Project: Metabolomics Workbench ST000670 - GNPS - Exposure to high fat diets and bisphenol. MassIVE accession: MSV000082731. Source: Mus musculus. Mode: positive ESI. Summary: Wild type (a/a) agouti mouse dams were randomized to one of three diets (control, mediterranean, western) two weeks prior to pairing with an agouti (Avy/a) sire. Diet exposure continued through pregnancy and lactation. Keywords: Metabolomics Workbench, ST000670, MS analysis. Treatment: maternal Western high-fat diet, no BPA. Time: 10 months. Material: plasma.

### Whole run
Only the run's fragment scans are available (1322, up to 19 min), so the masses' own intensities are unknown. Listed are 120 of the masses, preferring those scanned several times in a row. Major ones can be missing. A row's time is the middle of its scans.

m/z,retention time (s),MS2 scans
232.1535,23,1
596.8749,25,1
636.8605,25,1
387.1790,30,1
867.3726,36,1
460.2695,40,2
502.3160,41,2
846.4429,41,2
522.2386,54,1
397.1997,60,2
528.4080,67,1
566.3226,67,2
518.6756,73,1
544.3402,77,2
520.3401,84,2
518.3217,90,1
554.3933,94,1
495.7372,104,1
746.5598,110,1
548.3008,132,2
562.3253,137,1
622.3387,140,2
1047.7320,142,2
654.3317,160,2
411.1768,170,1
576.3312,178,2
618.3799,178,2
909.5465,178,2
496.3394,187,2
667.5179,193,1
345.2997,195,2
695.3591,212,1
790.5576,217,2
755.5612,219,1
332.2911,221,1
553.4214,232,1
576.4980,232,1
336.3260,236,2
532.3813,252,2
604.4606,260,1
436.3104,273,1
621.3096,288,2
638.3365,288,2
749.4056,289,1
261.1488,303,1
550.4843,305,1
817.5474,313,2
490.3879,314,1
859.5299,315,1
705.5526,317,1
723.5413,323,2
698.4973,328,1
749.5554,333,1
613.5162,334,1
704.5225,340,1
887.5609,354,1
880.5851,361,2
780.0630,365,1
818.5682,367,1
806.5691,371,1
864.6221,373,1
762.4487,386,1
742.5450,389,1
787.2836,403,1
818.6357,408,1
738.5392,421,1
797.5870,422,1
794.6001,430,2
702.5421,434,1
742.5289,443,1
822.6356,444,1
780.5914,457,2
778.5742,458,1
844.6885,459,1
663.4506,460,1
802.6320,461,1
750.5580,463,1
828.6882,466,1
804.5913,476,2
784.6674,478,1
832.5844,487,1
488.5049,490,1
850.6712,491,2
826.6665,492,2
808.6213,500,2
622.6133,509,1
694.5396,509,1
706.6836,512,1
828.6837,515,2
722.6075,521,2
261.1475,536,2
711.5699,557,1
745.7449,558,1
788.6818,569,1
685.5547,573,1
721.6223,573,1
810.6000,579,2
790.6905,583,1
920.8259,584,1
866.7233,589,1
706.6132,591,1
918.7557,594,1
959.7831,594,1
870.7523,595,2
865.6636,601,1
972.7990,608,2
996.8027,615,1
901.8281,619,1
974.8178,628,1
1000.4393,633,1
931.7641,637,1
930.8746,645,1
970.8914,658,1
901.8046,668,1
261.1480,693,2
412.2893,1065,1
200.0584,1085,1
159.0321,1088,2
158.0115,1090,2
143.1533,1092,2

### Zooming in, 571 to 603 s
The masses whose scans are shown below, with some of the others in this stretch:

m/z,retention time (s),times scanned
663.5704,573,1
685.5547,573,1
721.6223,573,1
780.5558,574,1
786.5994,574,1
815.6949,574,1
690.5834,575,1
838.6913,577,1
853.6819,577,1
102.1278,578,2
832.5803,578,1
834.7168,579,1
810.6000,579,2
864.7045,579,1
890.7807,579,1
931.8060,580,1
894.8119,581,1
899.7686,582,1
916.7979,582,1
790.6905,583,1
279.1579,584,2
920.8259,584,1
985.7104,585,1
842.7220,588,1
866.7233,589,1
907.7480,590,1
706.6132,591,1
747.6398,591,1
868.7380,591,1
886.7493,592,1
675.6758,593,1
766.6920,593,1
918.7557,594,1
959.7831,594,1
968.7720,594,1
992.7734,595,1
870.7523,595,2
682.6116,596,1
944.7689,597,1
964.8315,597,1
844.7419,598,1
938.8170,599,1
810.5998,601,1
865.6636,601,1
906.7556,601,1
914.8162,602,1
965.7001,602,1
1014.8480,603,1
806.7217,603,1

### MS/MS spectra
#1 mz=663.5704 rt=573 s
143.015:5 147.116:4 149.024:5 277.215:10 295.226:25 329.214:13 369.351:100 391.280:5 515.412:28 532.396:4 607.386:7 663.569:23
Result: C45H75O3+; most likely C45H74O3 as [M+H]+. No structure assigned. Class: Steroids and steroid derivatives.
Peak assignments:
147.116 C11H15+
149.024 C8H5O3+
277.215 C18H29O2+
295.226 C18H31O3+
369.351 C27H45+
663.569 C45H75O3+ precursor

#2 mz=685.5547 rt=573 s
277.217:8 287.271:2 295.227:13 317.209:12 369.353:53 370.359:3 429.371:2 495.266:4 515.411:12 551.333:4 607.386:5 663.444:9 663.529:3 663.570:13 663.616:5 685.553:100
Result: Appears at about the same time as scan 1, and together they fit one molecule, C45H74O3, as [M+H]+ there and [M+Na]+ here. That would make the ion C45H74NaO3+.
Peak assignments:
277.217 C18H29O2+
295.227 C18H31O3+
369.353 C27H45+
685.553 C45H74NaO3+ precursor

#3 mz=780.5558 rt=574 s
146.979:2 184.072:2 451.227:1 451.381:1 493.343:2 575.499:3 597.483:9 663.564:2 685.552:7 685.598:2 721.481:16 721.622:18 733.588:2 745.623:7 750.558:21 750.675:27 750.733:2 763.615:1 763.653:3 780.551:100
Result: Tentative composition C44H79NO8P+.

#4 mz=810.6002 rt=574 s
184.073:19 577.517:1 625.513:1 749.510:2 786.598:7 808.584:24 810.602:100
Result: [M+H]+ of PC 38:4, C46H84NO8P (rule-based lipid annotation).
Peak assignments:
184.073 C5H15NO4P+
577.517 C37H69O4+
625.513 C34H74O7P+ loss of C12H11NO
810.602 C46H85NO8P+ precursor

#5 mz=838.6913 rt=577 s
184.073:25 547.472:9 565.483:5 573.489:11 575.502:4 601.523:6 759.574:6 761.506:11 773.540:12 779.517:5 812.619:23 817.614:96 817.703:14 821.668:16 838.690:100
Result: Tentative composition C53H92NO6+.

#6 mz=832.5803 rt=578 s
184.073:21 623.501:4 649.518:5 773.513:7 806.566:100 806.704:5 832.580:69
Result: Appears at about the same time as scan 4, and together they fit one molecule, C46H84NO8P, as [M+H]+ there and [M+Na]+ here. The ion is then C46H84NNaO8P+.
Peak assignments:
773.513 C43H75NaO8P+ loss of C3H9N
832.580 C46H84NNaO8P+ precursor

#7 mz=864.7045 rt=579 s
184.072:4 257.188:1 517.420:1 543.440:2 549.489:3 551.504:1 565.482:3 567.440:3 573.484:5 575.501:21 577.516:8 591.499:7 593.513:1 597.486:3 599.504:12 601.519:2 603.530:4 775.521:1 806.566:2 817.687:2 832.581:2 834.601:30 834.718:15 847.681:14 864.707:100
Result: triacylglycerol; TG 52:8; C55H90O6; [M+NH4]+. Only the total of carbons and double bonds is known.
Peak assignments:
257.188 C18H25O+
543.440 C35H59O4+
549.489 C35H65O4+
551.504 C35H67O4+
565.482 C35H65O5+
567.440 C37H59O4+
573.484 C37H65O4+
575.501 C37H67O4+
577.516 C37H69O4+
591.499 C37H67O5+
593.513 C37H69O5+
597.486 C39H65O4+
599.504 C39H67O4+
601.519 C39H69O4+
603.530 C39H71O4+
847.681 C55H91O6+ loss of NH3
864.707 C55H94NO6+ precursor

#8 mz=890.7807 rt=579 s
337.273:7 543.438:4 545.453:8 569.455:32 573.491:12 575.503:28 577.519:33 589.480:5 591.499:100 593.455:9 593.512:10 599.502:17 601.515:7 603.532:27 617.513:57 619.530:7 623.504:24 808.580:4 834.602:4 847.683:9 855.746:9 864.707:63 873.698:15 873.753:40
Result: C55H104NO7+; most likely C55H100O7 as [M+NH4]+. No structure assigned. Class: Glycerolipids.
Peak assignments:
337.273 C21H37O3+
545.453 C35H61O4+
573.491 C37H65O4+
575.503 C37H67O4+
577.519 C37H69O4+
589.480 C37H65O5+
591.499 C37H67O5+
593.512 C37H69O5+
601.515 C39H69O4+
603.532 C39H71O4+
617.513 C39H69O5+
619.530 C39H71O5+
855.746 C55H99O6+ loss of H2O + NH3
873.753 C55H101O7+ loss of NH3

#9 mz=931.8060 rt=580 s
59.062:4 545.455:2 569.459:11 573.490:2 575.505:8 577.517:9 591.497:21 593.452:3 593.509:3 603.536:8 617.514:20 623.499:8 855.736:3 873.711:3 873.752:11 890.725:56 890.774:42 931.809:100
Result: Tentative composition C57H107N2O7+. Another ion of the same compound would help confirm this.
Peak assignments:
573.490 C37H65O4+
575.505 C37H67O4+
593.452 C34H61N2O6+
603.536 C39H71O4+
617.514 C39H69O5+
623.499 C36H67N2O6+
873.752 C55H101O7+ loss of C2H6N2
890.774 C55H104NO7+ loss of C2H3N
931.809 C57H107N2O7+ precursor

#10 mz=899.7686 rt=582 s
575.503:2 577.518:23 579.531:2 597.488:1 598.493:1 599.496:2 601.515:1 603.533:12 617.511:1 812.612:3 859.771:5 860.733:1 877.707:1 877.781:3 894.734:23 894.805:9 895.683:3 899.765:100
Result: Tentative composition C57H103O7+.

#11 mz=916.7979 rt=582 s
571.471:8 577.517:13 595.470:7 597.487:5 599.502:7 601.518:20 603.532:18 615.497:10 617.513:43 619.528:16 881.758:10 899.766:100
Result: C57H106NO7+; most likely C57H102O7 as [M+NH4]+. No structure assigned. Class: Glycerolipids.
Peak assignments:
571.471 C37H63O4+
577.517 C37H69O4+
599.502 C39H67O4+
601.518 C39H69O4+
603.532 C39H71O4+
615.497 C39H67O5+
617.513 C39H69O5+
619.528 C39H71O5+
881.758 C57H101O6+ loss of H2O + NH3
899.766 C57H103O7+ loss of NH3

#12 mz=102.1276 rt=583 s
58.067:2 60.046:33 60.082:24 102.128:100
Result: Tentative composition C6H16N+.

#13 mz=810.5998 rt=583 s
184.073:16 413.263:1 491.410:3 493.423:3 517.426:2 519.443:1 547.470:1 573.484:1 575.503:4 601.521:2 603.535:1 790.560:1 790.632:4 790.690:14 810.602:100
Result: Tentative composition C46H85NO8P+.
Peak assignments:
184.073 C5H15NO4P+
413.263 C19H42O7P+
491.410 C31H55O4+
493.423 C31H57O4+
517.426 C33H57O4+
519.443 C33H59O4+
547.470 C35H63O4+
573.484 C37H65O4+
575.503 C37H67O4+
601.521 C39H69O4+
603.535 C39H71O4+
810.602 C46H85NO8P+ precursor

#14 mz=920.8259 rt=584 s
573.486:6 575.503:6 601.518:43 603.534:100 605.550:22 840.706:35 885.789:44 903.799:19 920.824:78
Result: Tentative composition C57H110NO7+.
Peak assignments:
575.503 C37H67O4+
603.534 C39H71O4+
605.550 C39H73O4+
885.789 C57H105O6+ loss of H2O + NH3
903.799 C57H107O7+ loss of NH3
920.824 C57H110NO7+ precursor

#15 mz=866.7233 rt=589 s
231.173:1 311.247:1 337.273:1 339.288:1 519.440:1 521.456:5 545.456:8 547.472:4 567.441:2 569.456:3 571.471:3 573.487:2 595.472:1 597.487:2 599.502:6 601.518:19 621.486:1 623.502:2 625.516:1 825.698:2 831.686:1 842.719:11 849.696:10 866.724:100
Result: Composition C55H96NO6+; not identified further. Class: Glycerolipids.
Peak assignments:
231.173 C16H23O+
337.273 C21H37O3+
339.288 C21H39O3+
519.440 C33H59O4+
521.456 C33H61O4+
545.456 C35H61O4+
547.472 C35H63O4+
567.441 C37H59O4+
569.456 C37H61O4+
571.471 C37H63O4+
573.487 C37H65O4+
595.472 C39H63O4+
597.487 C39H65O4+
599.502 C39H67O4+
601.518 C39H69O4+
621.486 C41H65O4+
623.502 C41H67O4+
625.516 C41H69O4+
825.698 C53H93O6+ loss of C2H3N
831.686 C55H91O5+ loss of H2O + NH3
849.696 C55H93O6+ loss of NH3
866.724 C55H96NO6+ precursor

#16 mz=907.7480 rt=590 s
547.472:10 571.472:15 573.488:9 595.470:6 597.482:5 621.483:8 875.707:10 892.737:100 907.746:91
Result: Tentative composition C57H99N2O6+. Another ion of the same compound would help confirm this.

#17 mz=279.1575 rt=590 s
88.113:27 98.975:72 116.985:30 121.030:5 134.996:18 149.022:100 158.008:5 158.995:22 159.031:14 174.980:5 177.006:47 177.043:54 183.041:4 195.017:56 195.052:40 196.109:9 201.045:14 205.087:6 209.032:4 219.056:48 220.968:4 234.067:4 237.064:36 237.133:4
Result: C16H23O4+; most likely C16H22O4 as [M+H]+. No structure assigned. Some main peaks are unassigned, so the spectrum may be mixed.

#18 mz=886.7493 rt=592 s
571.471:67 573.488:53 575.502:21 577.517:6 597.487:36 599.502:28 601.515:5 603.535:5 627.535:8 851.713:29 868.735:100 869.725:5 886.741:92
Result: Composition C55H100NO7+; not identified further. Class: Glycerolipids.
Peak assignments:
571.471 C37H63O4+
573.488 C37H65O4+
575.502 C37H67O4+
577.517 C37H69O4+
597.487 C39H65O4+
599.502 C39H67O4+
601.515 C39H69O4+
603.535 C39H71O4+
627.535 C41H71O4+
851.713 C55H95O6+ loss of H2O + NH3
868.735 C55H98NO6+ loss of H2O
869.725 C55H97O7+ loss of NH3
886.741 C55H100NO7+ precursor

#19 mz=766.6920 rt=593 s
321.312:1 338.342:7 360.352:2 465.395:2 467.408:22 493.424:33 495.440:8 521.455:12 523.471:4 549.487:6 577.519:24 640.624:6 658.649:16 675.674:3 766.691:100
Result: Composition C47H92NO6+; not identified further. Class: Glycerolipids.
Peak assignments:
338.342 C22H44NO+
465.395 C29H53O4+
467.408 C29H55O4+
493.424 C31H57O4+
495.440 C31H59O4+
521.455 C33H61O4+
523.471 C33H63O4+
549.487 C35H65O4+
577.519 C37H69O4+ loss of C10H23NO2
640.624 C40H82NO4+ loss of C7H10O2
658.649 C44H84NO2+ loss of C3H8O4
766.691 C47H92NO6+ precursor

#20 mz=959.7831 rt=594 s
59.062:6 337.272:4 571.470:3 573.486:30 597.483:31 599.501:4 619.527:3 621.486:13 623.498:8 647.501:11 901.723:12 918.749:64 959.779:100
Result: Composition C61H103N2O6+; not identified further. Another ion of the same compound would help confirm this.
Peak assignments:
337.272 C21H37O3+
619.527 C39H71O5+
901.723 C59H97O6+ loss of C2H6N2
918.749 C59H100NO6+ loss of C2H3N
959.779 C61H103N2O6+ precursor

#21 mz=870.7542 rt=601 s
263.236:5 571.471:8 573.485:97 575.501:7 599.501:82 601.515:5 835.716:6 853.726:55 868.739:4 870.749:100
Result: Lipid: TG 52:5 (C55H96O6, [M+NH4]+).
Peak assignments:
263.236 C18H31O+
571.471 C37H63O4+
573.485 C37H65O4+
575.501 C37H67O4+
599.501 C39H67O4+
601.515 C39H69O4+
835.716 C55H95O5+ loss of H2O + NH3
853.726 C55H97O6+ loss of NH3
870.749 C55H100NO6+ precursor

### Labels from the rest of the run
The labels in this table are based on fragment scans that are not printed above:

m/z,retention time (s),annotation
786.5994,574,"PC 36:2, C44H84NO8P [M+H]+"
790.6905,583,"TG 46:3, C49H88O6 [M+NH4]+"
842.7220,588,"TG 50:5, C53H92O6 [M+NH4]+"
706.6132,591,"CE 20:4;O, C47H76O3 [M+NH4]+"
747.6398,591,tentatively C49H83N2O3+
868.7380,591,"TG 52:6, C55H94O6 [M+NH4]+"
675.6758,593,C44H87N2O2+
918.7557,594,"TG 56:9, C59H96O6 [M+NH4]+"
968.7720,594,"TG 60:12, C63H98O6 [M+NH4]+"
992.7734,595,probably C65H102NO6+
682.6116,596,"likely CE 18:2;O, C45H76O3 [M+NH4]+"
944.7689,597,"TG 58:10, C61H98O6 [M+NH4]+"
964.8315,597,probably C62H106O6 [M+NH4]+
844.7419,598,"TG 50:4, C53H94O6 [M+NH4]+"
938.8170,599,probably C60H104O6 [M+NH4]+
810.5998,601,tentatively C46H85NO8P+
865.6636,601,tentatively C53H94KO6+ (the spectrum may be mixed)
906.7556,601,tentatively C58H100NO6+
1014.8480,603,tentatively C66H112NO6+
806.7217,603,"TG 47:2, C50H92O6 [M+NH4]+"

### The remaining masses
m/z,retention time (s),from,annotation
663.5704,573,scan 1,probably C45H74O3 [M+H]+
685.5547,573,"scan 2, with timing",probably [M+Na]+ of the molecule that gives 663.5704 (C45H74O3)
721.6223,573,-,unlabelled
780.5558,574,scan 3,tentatively C44H79NO8P+
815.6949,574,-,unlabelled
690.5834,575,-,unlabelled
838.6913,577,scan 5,tentatively C53H92NO6+
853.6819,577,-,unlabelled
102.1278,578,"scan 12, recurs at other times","tentatively C6H16N+ (perhaps background, or a peak's tail)"
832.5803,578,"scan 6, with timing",probably [M+Na]+ of the molecule that gives 810.6000 (PC 38:4)
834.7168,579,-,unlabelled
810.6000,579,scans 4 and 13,"PC 38:4, C46H84NO8P [M+H]+"
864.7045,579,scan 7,"TG 52:8, C55H90O6 [M+NH4]+"
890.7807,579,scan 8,probably C55H100O7 [M+NH4]+
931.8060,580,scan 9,tentatively C57H107N2O7+
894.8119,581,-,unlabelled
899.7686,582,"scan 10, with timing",probably [M+H]+ of the molecule that gives 916.7979 (C57H102O7)
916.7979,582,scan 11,probably C57H102O7 [M+NH4]+
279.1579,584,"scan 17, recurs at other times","probably C16H22O4 [M+H]+ (the spectrum may be mixed) (perhaps background, or a peak's tail)"
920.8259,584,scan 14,tentatively C57H110NO7+
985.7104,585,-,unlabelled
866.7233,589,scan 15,C55H96NO6+
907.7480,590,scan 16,tentatively C57H99N2O6+
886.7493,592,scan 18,C55H100NO7+
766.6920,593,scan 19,C47H92NO6+
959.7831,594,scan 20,probably C61H103N2O6+
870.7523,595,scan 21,"TG 52:5, C55H96O6 [M+NH4]+"
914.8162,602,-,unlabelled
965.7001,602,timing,probably [M+K]+ of the molecule that gives 944.7689 (TG 58:10)

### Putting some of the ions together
- At 573 s, 2 masses probably come from one molecule, C45H74O3: 663.5704 [M+H]+ and 685.5547 [M+Na]+.
- At 579 s, 2 masses probably come from one molecule, PC 38:4 (C46H84NO8P): 810.6000 [M+H]+ and 832.5803 [M+Na]+.
- At 582 s, 2 masses probably come from one molecule, C57H102O7: 916.7979 [M+NH4]+ and 899.7686 [M+H]+.
- At 597 s, 2 masses probably come from one molecule, TG 58:10 (C61H98O6): 944.7689 [M+NH4]+ and 965.7001 [M+K]+.